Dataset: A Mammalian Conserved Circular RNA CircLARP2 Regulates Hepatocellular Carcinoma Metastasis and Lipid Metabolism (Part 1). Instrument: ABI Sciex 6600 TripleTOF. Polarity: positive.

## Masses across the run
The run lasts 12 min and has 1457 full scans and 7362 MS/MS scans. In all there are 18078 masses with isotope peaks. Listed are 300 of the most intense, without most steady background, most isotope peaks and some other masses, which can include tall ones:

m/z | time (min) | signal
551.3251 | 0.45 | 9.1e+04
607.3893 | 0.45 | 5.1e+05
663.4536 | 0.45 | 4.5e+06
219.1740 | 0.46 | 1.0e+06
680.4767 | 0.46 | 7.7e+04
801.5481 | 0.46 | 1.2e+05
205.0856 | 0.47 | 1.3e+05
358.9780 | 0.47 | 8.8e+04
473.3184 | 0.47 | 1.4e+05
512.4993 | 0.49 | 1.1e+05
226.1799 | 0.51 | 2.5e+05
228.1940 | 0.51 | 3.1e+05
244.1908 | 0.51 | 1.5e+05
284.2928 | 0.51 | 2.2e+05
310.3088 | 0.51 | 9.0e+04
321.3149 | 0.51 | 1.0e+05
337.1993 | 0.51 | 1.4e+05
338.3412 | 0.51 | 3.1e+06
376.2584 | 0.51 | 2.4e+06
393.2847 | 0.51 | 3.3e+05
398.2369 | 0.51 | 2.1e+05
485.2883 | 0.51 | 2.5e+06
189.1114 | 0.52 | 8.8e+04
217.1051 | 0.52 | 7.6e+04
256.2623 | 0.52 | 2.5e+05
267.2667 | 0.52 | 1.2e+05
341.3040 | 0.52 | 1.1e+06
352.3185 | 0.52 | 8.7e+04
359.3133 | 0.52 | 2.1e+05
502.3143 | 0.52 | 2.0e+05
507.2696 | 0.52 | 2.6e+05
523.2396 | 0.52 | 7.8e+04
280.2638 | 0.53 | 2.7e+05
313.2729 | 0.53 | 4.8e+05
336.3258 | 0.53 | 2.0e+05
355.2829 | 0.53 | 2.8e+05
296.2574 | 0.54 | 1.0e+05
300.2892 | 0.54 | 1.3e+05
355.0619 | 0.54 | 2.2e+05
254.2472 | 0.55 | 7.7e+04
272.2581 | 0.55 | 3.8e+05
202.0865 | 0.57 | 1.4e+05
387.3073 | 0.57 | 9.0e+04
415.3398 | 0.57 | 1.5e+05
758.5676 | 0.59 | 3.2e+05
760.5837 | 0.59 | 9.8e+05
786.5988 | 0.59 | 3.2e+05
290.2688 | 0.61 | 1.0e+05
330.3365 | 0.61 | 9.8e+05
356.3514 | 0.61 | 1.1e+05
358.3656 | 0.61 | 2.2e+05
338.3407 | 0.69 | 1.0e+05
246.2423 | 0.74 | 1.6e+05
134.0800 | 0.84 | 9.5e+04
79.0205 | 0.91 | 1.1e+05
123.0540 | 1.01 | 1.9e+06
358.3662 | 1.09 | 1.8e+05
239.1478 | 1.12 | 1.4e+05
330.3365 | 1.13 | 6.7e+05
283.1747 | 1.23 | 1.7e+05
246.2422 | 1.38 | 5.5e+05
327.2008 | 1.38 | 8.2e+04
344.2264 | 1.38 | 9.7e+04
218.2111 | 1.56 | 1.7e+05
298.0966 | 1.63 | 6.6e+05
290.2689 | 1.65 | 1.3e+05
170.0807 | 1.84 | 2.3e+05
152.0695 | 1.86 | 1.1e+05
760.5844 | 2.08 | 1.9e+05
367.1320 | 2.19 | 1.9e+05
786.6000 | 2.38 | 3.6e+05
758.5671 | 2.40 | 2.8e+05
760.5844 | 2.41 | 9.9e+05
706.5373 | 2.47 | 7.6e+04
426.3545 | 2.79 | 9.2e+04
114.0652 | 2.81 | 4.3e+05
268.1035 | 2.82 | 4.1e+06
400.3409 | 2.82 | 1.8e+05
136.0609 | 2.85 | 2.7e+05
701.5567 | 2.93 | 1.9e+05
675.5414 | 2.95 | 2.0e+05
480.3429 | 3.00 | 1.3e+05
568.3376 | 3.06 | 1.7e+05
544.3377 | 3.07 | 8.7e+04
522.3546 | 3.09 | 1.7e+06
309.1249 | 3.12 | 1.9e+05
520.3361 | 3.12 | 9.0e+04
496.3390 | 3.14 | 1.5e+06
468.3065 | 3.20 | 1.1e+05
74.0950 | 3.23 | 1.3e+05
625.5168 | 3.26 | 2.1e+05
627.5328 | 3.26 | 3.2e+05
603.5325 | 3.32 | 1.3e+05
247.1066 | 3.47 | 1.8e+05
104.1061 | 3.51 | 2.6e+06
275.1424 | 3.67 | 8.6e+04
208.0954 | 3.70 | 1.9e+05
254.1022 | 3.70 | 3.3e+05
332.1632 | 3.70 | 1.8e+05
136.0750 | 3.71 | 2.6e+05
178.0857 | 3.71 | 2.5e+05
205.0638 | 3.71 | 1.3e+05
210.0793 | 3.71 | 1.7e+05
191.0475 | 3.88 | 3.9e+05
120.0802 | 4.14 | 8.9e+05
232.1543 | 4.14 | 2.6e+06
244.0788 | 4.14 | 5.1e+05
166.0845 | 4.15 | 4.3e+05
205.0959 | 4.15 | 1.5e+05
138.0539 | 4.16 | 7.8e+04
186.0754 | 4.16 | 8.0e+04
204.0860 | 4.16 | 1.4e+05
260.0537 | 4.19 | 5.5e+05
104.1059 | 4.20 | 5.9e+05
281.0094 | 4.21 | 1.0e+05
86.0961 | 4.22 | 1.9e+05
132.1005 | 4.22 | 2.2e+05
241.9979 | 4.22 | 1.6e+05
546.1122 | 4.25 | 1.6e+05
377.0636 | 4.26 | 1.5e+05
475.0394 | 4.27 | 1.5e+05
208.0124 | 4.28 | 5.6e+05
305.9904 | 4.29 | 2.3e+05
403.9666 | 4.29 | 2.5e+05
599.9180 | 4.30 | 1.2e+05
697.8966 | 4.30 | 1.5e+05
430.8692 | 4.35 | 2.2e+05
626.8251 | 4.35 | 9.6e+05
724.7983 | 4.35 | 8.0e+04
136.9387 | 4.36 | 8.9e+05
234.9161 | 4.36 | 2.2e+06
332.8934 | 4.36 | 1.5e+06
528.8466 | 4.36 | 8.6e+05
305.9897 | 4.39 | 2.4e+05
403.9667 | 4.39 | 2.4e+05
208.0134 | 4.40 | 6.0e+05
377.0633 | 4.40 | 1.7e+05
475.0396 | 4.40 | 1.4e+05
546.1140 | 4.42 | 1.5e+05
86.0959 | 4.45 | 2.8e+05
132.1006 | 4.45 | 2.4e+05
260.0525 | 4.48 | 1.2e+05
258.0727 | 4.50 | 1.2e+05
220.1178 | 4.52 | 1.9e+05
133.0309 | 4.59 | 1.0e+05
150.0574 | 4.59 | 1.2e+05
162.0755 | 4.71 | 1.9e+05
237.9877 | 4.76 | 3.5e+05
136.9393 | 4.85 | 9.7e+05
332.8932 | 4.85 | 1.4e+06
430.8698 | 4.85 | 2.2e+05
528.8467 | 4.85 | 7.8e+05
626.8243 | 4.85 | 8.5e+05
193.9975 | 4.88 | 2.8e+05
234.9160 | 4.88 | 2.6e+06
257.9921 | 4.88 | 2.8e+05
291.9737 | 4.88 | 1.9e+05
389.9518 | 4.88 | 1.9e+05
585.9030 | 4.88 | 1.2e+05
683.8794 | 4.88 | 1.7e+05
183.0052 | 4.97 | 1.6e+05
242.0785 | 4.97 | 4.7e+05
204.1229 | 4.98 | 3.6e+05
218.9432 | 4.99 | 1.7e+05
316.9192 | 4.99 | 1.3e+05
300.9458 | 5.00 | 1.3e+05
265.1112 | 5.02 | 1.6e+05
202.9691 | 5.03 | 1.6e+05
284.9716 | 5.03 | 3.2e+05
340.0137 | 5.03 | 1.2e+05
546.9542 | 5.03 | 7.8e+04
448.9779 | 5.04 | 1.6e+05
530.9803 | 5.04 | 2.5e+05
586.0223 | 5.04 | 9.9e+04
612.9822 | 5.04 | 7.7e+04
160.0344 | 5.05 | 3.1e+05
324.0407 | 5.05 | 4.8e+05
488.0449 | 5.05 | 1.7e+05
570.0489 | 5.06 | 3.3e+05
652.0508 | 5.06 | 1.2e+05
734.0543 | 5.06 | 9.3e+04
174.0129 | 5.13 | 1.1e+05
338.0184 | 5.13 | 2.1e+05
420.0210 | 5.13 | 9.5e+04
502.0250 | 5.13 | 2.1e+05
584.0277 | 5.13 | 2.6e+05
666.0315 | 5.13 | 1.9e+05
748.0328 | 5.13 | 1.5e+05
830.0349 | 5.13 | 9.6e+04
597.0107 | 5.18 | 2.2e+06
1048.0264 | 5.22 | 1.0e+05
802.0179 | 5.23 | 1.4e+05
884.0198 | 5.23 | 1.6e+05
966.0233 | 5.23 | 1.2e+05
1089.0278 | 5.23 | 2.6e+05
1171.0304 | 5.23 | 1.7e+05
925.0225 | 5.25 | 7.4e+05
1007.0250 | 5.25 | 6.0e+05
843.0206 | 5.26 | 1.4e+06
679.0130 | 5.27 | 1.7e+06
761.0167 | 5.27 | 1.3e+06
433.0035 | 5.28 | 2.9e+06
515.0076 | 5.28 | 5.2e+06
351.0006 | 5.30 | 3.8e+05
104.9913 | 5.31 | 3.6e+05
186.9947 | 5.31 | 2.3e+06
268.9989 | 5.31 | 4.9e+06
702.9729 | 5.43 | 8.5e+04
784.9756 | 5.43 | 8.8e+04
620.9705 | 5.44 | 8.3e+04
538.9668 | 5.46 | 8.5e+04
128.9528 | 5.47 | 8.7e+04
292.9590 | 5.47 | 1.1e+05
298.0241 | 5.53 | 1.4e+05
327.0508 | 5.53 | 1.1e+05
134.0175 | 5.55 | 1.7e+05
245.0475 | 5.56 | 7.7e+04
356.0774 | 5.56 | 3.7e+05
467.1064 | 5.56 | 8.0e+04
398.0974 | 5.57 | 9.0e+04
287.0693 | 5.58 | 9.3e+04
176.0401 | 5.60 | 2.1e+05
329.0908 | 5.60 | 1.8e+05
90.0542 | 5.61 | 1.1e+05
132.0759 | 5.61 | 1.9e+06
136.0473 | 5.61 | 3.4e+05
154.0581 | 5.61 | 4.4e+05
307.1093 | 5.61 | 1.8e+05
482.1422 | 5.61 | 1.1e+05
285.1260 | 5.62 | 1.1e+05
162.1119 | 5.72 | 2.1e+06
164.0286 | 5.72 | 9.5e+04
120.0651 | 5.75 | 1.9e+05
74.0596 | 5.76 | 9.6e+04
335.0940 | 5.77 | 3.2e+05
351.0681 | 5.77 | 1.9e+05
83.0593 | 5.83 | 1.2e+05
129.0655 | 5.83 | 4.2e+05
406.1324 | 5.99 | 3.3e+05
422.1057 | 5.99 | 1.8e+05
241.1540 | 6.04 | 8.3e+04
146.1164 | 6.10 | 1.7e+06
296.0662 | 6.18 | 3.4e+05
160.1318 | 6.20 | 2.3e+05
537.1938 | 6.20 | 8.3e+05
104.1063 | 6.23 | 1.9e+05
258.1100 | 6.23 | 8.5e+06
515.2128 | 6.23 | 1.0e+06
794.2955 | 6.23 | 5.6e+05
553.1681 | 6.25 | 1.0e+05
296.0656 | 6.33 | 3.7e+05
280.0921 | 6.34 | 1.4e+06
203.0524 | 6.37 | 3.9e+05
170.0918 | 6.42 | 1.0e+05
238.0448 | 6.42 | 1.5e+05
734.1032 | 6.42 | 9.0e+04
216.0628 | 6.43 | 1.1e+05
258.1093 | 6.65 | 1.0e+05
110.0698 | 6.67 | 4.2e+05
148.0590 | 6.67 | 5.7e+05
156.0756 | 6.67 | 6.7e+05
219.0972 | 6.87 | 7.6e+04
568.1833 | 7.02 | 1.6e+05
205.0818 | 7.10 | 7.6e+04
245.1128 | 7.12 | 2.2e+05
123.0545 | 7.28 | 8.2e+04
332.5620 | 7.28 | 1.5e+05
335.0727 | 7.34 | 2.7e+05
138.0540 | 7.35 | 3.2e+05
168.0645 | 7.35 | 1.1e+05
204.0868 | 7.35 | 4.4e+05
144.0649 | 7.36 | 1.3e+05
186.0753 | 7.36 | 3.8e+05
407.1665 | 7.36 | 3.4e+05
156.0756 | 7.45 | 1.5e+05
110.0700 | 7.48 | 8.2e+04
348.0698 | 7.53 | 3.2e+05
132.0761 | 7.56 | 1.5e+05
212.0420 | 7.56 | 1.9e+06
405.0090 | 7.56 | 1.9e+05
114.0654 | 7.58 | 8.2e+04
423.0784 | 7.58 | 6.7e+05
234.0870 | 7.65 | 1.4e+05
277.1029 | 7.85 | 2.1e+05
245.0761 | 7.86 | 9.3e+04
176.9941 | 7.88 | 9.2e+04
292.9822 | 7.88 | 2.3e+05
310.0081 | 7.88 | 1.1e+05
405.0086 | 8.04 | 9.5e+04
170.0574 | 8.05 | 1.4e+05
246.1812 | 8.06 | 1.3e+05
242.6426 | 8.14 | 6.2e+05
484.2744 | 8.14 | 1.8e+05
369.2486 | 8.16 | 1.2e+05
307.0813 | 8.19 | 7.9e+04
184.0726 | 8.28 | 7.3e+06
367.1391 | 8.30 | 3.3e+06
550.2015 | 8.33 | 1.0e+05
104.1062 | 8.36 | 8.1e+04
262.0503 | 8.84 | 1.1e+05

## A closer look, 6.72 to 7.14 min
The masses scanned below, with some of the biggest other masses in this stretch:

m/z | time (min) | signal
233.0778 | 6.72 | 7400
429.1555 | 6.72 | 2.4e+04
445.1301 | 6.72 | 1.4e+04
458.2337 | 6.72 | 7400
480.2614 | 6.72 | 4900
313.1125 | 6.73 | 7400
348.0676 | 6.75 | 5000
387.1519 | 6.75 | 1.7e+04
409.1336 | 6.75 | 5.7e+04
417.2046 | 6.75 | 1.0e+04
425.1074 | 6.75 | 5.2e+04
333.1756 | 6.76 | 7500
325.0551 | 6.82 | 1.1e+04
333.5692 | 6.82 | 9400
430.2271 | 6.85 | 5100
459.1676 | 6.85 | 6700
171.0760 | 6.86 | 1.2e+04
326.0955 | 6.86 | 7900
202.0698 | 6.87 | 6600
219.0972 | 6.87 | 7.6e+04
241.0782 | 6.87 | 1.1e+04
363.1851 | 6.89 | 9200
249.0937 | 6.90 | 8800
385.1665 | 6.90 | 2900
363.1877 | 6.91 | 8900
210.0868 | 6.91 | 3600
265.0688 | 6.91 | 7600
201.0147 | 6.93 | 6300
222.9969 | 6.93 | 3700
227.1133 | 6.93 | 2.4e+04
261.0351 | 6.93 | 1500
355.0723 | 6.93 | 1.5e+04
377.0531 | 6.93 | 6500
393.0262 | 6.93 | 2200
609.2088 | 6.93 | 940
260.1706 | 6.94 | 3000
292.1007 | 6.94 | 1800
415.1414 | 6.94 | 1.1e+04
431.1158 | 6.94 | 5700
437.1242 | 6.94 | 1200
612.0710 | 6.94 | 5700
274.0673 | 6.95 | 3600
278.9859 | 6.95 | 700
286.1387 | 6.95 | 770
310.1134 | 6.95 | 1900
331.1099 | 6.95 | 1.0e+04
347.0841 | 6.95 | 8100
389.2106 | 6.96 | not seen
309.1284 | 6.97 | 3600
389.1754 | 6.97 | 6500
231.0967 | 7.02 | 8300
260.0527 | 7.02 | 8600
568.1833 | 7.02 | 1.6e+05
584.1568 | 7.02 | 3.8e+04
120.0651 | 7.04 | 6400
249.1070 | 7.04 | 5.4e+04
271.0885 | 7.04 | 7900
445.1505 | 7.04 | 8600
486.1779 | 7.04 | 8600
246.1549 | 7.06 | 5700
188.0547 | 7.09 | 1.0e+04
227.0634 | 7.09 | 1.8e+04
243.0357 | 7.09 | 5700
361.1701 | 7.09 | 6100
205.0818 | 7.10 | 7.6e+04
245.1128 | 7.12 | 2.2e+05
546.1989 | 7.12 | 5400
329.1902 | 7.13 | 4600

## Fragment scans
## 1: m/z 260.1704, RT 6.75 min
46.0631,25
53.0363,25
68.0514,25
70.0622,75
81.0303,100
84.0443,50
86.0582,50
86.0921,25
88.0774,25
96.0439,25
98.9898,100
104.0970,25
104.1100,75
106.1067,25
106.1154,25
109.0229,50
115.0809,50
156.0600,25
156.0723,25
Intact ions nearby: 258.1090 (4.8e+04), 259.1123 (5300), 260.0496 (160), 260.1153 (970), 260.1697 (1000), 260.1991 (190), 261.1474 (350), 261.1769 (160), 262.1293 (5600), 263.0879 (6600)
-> Composition C10H22N5O3+; not identified further. A better scan would help confirm this. Much of the strong signal is not assigned to this ion. The spectrum may be mixed.

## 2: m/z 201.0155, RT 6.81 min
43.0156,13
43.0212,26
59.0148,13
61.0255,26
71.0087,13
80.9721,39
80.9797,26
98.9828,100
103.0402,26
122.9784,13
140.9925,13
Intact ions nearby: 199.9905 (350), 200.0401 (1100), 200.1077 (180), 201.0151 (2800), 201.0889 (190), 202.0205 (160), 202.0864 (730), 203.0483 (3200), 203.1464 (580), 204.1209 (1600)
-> Ion C4H10O7P+, likely [M+H]+ of C4H9O7P; structure open. (p = 0.92).
Ranked candidates for C4H9O7P [M+H]+:
- COC(=O)C(O)COP(=O)(O)O (in silico) (0.20)
- Erythrose 4-phosphate, O=CC(O)C(O)COP(=O)(O)O (0.09)
- none of these (0.71)
Fragment ions:
- 80.9721 = H2O3P+
- 98.9828 = H4O4P+
- 103.0402 = C4H7O3+ (loss of H3PO4)

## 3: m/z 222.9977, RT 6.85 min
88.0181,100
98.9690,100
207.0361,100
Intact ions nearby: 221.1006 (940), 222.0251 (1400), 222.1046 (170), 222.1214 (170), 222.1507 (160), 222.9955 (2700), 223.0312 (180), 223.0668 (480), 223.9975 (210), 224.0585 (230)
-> Comes out with scan 2, and together they fit one molecule, C4H9O7P, as [M+H]+ there and [M+Na]+ here. That would make the ion C4H9NaO7P+.

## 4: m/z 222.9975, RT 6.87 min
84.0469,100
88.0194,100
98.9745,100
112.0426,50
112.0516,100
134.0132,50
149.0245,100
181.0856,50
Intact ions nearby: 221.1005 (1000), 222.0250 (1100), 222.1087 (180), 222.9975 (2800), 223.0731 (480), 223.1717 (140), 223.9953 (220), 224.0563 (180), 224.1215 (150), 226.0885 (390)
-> Appears at about the same time as scan 2, and together they fit one molecule, C4H9O7P, as [M+H]+ there and [M+Na]+ here. The ion is then C4H9NaO7P+.

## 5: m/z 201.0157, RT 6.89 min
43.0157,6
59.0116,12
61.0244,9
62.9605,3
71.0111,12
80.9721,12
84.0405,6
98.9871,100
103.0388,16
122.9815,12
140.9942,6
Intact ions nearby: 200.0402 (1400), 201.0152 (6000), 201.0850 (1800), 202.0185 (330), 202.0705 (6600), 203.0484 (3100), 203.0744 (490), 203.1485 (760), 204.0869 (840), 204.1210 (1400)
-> Composition C4H10O7P+; not identified further. A better scan would help confirm this. Much of the strong signal is not assigned to this ion.

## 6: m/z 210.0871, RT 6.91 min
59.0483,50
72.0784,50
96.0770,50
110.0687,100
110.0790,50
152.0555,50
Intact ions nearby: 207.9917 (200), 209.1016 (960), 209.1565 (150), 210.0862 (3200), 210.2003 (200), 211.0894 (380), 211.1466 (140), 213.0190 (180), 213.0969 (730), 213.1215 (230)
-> Composition C9H12N3O3+; not identified further. Another ion of the same compound would help confirm this.

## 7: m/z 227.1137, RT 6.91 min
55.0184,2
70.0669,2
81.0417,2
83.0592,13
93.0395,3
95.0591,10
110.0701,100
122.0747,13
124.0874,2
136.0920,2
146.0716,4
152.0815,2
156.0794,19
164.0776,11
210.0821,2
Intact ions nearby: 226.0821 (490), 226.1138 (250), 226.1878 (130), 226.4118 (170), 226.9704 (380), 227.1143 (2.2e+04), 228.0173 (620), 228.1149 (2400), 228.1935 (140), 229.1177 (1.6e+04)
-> Putatively Carnosine (C9H14N4O3, [M+H]+): NCCC(=O)NC(Cc1c[nH]cn1)C(=O)O.
Fragment ions:
- 55.0184 = C3H3O+
- 83.0592 = C4H7N2+ (piece *Cc1c[nH]cn1)
- 95.0591 = C5H7N2+
- 110.0701 = C5H8N3+ histidine immonium
- 146.0716 = C8H8N3+
- 152.0815 = C7H10N3O+ (loss of C2H5NO2)

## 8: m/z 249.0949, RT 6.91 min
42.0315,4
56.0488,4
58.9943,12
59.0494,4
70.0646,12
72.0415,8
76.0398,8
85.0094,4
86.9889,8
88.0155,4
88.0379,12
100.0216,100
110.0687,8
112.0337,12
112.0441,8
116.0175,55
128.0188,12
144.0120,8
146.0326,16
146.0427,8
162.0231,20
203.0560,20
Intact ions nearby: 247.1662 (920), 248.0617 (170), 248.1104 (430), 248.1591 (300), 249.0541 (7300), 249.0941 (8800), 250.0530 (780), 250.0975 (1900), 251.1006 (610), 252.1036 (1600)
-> Appears at about the same time as scan 7, and the two masses fit one molecule, C9H14N4O3, as [M+H]+ there and [M+Na]+ here. So this ion is probably C9H14N4NaO3+.

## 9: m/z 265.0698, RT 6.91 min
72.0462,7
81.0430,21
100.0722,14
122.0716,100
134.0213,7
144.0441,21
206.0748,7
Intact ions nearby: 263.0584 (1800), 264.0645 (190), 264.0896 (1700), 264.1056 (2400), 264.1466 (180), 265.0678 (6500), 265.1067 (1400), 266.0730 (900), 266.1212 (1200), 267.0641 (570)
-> Elutes with scan 7, and the two masses fit one molecule, C9H14N4O3, as [M+H]+ there and [M+K]+ here. [M+K]+ of C9H14N4O3, probably Carnosine, NCCC(=O)NC(Cc1cnc[nH]1)C(=O)O. Another ion of the same compound would help confirm this. (p = 0.82).
Fragment ions:
- 122.0716 = C6H8N3+

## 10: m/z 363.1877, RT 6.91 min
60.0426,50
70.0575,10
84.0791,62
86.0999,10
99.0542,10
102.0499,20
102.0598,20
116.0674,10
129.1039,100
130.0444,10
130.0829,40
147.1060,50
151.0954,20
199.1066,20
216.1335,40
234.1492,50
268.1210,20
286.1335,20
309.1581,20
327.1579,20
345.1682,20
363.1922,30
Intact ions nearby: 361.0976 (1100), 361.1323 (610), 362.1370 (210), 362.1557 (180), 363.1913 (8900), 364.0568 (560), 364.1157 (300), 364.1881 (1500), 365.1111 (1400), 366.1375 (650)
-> Composition C14H27N4O7+; not identified further. A better scan would help confirm this.

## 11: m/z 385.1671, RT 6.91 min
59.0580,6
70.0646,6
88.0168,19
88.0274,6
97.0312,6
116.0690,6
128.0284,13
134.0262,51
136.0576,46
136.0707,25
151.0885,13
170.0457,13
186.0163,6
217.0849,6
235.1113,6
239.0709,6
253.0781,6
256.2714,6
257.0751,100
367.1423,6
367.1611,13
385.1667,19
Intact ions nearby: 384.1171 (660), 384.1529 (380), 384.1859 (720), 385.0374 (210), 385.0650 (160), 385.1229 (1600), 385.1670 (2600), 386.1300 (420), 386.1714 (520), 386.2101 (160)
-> Ion C14H26N4NaO7+, likely [M+Na]+ of C14H26N4O7; structure open. Another ion of the same compound would help confirm this. (p = 0.88).
Fragment ions:
- 70.0646 = C4H8N+
- 136.0707 = C3H10N3O3+
- 170.0457 = C7H8NO4+
- 367.1611 = C14H24N4NaO6+ (loss of H2O)
- 385.1667 = C14H26N4NaO7+ (precursor)

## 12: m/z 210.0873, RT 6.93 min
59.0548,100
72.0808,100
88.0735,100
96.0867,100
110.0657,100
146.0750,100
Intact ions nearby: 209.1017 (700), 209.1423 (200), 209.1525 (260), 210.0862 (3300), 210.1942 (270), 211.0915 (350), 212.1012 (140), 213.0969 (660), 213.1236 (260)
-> Composition C9H12N3O3+; not identified further. Another ion of the same compound would help confirm this. Much of the strong signal is not assigned to this ion.

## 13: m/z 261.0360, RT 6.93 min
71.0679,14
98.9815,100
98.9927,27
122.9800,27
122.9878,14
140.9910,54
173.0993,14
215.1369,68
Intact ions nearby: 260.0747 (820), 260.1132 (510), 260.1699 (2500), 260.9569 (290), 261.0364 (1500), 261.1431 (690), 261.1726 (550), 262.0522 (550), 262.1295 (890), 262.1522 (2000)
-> Tentative composition C6H14O9P+. Much of the strong signal is not assigned to this ion. The spectrum may be mixed.

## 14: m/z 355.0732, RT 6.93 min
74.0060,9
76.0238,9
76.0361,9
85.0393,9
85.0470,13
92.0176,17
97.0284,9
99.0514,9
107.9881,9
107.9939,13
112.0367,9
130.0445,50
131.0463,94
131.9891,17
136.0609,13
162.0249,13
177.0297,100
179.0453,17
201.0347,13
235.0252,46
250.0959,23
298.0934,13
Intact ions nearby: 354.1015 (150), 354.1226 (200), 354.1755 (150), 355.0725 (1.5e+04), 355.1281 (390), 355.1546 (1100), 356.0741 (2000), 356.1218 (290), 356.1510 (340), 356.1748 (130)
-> Tentatively Cys-Gly disulfide, NC(CSSCC(N)C(=O)NCC(=O)O)C(=O)NCC(=O)O or a related isomer (C10H18N4O6S2, [M+H]+). (p = 0.54). Likely class: Carboxylic acids and derivatives.
Fragment ions:
- 74.0060 = C2H4NS+
- 85.0393 = C3H5N2O+
- 92.0176 = C2H6NOS+
- 97.0284 = C5H5O2+
- 131.0463 = C4H7N2O3+
- 136.0609 = C4H10NO4+
- 177.0297 = C8H5N2O3+
- 179.0453 = C8H7N2O3+

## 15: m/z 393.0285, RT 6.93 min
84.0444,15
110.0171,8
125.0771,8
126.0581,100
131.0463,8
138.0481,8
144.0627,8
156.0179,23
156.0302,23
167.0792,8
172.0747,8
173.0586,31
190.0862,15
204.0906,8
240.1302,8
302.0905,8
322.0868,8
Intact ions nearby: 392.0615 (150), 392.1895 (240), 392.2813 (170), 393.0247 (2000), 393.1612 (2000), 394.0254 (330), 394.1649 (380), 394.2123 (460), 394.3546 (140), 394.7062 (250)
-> Elutes with scan 14, and the two masses fit one molecule, C10H18N4O6S2, as [M+H]+ there and [M+K]+ here. The ion is then C10H18KN4O6S2+.
Fragment ions:
- 84.0444 = C4H6NO+
- 131.0463 = C4H7N2O3+
- 156.0302 = C6H6NO4+
- 204.0906 = C9H15KN3+

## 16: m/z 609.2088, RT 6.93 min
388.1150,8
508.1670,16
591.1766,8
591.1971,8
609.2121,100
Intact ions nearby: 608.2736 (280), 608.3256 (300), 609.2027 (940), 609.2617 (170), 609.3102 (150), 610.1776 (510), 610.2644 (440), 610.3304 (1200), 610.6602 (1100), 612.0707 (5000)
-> Tentatively Glycan Man1, CC(=O)NC1C(O)OC(CO)C(OC2OC(CO)C(OC3OC(CO)C(O)C(O)C3O)C(O)C2NC(C)=O)C1O or a related isomer (C22H38N2O16, [M+Na]+). (p = 0.67). Likely class: Organooxygen compounds.
Fragment ions:
- 591.1971 = C22H36N2NaO15+ (loss of H2O)
- 609.2121 = C22H38N2NaO16+ (precursor)

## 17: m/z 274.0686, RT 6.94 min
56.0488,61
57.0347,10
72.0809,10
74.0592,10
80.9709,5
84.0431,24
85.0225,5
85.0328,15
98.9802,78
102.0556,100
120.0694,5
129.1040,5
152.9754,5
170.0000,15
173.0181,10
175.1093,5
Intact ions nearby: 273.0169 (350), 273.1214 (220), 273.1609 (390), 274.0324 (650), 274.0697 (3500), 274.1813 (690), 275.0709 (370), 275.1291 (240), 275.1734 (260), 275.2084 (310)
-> Tentative composition C7H17NO8P+. (p = 0.65).
Ranked candidates for C7H16NO8P [M+H]+:
- CC(OP(=O)(O)OCC(O)CO)C(N)C(=O)O (in silico) (0.17)
- none of these (0.83)
Fragment ions:
- 56.0488 = C3H6N+
- 57.0347 = C3H5O+
- 72.0809 = C4H10N+
- 74.0592 = C3H8NO+
- 84.0431 = C4H6NO+
- 102.0556 = C4H8NO2+
- 170.0000 = C6H5NO3P+

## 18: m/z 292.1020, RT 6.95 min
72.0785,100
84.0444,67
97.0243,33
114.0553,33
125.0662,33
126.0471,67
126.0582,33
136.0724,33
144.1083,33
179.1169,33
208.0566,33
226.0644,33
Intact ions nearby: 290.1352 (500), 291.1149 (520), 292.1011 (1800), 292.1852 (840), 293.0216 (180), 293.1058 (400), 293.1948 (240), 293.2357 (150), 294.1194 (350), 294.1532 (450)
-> Tentative composition C11H18NO8+. Another ion of the same compound would help confirm this. Much of the strong signal is not assigned to this ion.

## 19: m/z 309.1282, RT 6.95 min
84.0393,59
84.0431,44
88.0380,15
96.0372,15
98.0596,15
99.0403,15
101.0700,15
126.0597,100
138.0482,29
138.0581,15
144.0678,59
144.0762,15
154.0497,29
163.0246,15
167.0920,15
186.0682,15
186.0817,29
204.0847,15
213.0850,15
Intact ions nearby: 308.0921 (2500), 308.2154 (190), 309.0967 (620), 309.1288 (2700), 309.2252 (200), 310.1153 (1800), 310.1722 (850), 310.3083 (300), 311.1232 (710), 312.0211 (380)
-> Tentative composition C11H21N2O8+. A better scan would help confirm this. Much of the strong signal is not assigned to this ion.

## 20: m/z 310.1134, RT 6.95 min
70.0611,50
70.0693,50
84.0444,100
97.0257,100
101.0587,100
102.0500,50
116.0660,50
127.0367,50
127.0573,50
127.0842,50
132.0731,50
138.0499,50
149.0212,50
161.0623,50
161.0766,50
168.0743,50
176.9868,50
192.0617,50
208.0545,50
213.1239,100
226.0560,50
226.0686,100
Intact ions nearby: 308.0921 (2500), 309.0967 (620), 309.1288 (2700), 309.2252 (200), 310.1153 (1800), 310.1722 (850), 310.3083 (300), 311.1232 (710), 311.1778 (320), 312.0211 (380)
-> Tentative composition C11H20NO9+. A better scan would help confirm this. Much of the strong signal is not assigned to this ion.

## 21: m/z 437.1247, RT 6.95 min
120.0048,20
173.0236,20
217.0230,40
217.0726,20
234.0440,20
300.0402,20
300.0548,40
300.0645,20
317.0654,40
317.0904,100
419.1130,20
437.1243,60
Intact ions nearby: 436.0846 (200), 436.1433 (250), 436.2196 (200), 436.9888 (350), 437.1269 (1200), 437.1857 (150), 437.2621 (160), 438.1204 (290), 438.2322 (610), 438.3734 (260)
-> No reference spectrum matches. No formula scored well. Mass differences fit H2O to 419.1130, C8H13NO5 to 234.0440.

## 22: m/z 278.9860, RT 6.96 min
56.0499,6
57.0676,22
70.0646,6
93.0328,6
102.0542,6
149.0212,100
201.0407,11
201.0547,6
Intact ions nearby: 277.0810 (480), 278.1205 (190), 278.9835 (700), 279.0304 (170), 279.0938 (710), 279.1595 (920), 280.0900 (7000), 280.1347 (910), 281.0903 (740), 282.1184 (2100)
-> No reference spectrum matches. No formula scored well. Fragments with one fitting formula: 70.0646 C4H8N+, 56.0499 C3H6N+. The spectrum may be mixed.

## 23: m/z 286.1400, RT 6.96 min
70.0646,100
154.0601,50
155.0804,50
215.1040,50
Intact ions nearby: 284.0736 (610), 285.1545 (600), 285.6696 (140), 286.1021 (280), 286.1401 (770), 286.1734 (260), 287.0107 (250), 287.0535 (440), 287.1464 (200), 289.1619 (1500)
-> Tentatively Glycyl-prolyl-hydroxyproline, NCC(=O)N1CCCC1C(=O)N1CC(O)CC1C(=O)O or a related isomer (C12H19N3O5, [M+H]+). (p = 0.69) The spectrum may be mixed.
Fragment ions:
- 70.0646 = C4H8N+
- 154.0601 = C6H8N3O2+
- 155.0804 = C7H11N2O2+
- 215.1040 = C9H15N2O4+ (loss of C3H5NO)

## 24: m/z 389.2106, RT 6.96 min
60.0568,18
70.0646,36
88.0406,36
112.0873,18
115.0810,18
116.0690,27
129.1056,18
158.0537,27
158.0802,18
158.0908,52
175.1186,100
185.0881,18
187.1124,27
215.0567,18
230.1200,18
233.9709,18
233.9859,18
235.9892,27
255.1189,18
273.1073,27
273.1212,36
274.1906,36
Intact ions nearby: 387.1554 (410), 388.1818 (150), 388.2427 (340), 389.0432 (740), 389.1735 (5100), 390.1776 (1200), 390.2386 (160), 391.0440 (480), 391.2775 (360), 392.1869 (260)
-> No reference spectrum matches. No formula scored well. Fragments with one fitting formula: 116.0690 C5H10NO2+, 88.0406 C3H6NO2+, 70.0646 C4H8N+.

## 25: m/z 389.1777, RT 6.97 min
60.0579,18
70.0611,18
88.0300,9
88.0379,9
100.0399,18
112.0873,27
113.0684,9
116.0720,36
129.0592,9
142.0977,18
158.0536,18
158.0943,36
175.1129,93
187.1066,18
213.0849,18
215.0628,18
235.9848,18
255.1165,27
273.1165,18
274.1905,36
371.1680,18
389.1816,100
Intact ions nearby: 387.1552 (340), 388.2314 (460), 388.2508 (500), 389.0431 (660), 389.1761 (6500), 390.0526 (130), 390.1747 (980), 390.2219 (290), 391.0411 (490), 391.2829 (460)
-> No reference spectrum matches. No formula scored well. Mass differences fit H2O to 371.1680. Fragments with one fitting formula: 116.0720 C5H10NO2+, 100.0399 C4H6NO2+, 88.0379 C3H6NO2+.

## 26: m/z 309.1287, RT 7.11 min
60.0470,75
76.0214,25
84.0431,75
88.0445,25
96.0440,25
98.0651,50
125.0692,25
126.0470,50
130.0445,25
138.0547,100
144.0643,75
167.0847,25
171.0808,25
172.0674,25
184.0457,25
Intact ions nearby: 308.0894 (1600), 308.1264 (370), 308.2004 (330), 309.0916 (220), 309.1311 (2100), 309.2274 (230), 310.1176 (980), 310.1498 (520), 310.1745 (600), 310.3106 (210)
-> Tentative composition C11H21N2O8+. (p = 0.76).
Ranked candidates for C11H20N2O8 [M+H]+:
- Tn Antigen, CC(=O)NC1C(OCC(N)C(=O)O)OC(CO)C(O)C1O (0.30)
- CC(=O)NC1C(OC(=O)C(N)CO)OC(CO)C(O)C1O (0.05)
- CC(=O)NC1C(O)C(O)C(CO)OC1C(N)(CO)C(=O)O (0.04)
- none of these (0.61)
Fragment ions:
- 84.0431 = C4H6NO+
- 96.0440 = C5H6NO+
- 125.0692 = C6H9N2O+
- 138.0547 = C7H8NO2+
- 144.0643 = C6H10NO3+
- 184.0457 = C4H10NO7+

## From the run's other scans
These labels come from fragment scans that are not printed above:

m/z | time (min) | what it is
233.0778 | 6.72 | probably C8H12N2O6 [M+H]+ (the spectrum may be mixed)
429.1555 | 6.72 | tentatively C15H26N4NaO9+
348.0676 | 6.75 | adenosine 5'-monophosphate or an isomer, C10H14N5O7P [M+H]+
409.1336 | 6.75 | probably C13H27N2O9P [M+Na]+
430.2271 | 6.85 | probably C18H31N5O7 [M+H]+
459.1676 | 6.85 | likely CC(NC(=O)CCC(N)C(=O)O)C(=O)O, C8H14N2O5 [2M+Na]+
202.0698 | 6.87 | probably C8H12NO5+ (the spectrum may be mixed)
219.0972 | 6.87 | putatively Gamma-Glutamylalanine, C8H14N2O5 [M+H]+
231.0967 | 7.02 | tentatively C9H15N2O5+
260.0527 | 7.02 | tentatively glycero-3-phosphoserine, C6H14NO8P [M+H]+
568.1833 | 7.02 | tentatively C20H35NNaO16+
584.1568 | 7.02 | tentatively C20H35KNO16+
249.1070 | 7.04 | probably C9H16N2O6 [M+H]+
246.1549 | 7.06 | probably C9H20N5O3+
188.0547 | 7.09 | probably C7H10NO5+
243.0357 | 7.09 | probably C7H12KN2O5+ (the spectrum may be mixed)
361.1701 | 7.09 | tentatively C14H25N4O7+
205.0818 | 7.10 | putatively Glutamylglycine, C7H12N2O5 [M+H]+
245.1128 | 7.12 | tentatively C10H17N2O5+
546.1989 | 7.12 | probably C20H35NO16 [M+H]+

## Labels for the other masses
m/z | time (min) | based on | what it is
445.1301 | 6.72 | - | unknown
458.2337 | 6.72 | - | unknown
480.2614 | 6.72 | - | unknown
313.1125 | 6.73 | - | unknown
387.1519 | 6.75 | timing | probably [M+H]+ of the molecule that gives 409.1336 (C13H27N2O9P)
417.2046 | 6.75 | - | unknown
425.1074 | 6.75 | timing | probably [M+K]+ of the molecule that gives 409.1336 (C13H27N2O9P)
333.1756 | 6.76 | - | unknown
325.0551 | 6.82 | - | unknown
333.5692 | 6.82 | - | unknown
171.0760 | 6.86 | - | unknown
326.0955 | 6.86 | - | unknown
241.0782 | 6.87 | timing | probably [M+Na]+ of the molecule that gives 219.0972 (putatively Gamma-Glutamylalanine)
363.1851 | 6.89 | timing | probably [M+H]+ of the molecule that gives 385.1665 (C14H26N4O7)
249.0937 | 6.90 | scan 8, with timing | probably [M+Na]+ of the molecule that gives 227.1133 (putatively Carnosine)
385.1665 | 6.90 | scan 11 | probably C14H26N4O7 [M+Na]+
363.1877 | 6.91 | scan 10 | probably C14H27N4O7+
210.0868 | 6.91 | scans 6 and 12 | probably C9H12N3O3+
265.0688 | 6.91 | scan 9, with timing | probably [M+K]+ of the molecule that gives 227.1133 (putatively Carnosine)
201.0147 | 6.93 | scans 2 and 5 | probably C4H9O7P [M+H]+
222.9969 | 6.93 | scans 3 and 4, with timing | probably [M+Na]+ of the molecule that gives 201.0147 (C4H9O7P)
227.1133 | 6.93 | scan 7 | putatively Carnosine, C9H14N4O3 [M+H]+
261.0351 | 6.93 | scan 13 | tentatively C6H14O9P+ (the spectrum may be mixed)
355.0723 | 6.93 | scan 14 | tentatively Cys-Gly disulfide or an isomer, C10H18N4O6S2 [M+H]+
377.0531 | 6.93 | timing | probably [M+Na]+ of the molecule that gives 355.0723 (tentatively Cys-Gly disulfide or an isomer)
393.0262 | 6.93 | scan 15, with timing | probably [M+K]+ of the molecule that gives 355.0723 (tentatively Cys-Gly disulfide or an isomer)
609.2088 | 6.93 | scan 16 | tentatively Glycan Man1 or an isomer, C22H38N2O16 [M+Na]+
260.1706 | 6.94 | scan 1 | probably C10H22N5O3+ (the spectrum may be mixed)
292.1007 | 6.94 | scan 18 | tentatively C11H18NO8+ (the spectrum may be mixed)
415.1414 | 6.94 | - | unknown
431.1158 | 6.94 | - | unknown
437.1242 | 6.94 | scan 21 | unknown
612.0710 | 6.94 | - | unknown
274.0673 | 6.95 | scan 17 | tentatively C7H17NO8P+
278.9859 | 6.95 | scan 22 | unknown
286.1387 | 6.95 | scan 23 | tentatively Glycyl-prolyl-hydroxyproline or an isomer, C12H19N3O5 [M+H]+ (the spectrum may be mixed)
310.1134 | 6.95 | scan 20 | tentatively C11H20NO9+ (the spectrum may be mixed)
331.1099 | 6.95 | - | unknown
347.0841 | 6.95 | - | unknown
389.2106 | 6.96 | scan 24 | unknown
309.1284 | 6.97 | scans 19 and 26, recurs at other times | tentatively C11H21N2O8+ (the spectrum may be mixed) (perhaps background, or a peak's tail)
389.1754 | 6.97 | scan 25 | unknown
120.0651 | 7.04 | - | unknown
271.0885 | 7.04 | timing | probably [M+Na]+ of the molecule that gives 249.1070 (C9H16N2O6)
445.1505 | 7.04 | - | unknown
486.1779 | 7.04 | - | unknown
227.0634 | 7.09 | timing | probably [M+Na]+ of the molecule that gives 205.0818 (putatively Glutamylglycine)
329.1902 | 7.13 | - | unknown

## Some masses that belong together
- At 6.75 min, 3 masses probably come from one molecule, C13H27N2O9P: 409.1336 [M+Na]+, 387.1519 [M+H]+ and 425.1074 [M+K]+.
- At 6.87 min, 2 masses probably come from one molecule, putatively Gamma-Glutamylalanine (C8H14N2O5): 219.0972 [M+H]+ and 241.0782 [M+Na]+.
- At 6.90 min, 2 masses probably come from one molecule, C14H26N4O7: 385.1665 [M+Na]+ and 363.1851 [M+H]+.
- At 6.93 min, 3 masses probably come from one molecule, putatively Carnosine (C9H14N4O3): 227.1133 [M+H]+, 249.0937 [M+Na]+ and 265.0688 [M+K]+.
- At 6.93 min, 3 masses probably come from one molecule, tentatively Cys-Gly disulfide or an isomer (C10H18N4O6S2): 355.0723 [M+H]+, 377.0531 [M+Na]+ and 393.0262 [M+K]+.
- At 6.93 min, 2 masses probably come from one molecule, C4H9O7P: 201.0147 [M+H]+ and 222.9969 [M+Na]+.
- At 7.04 min, 2 masses probably come from one molecule, C9H16N2O6: 249.1070 [M+H]+ and 271.0885 [M+Na]+.
- At 7.10 min, 2 masses probably come from one molecule, putatively Glutamylglycine (C7H12N2O5): 205.0818 [M+H]+ and 227.0634 [M+Na]+.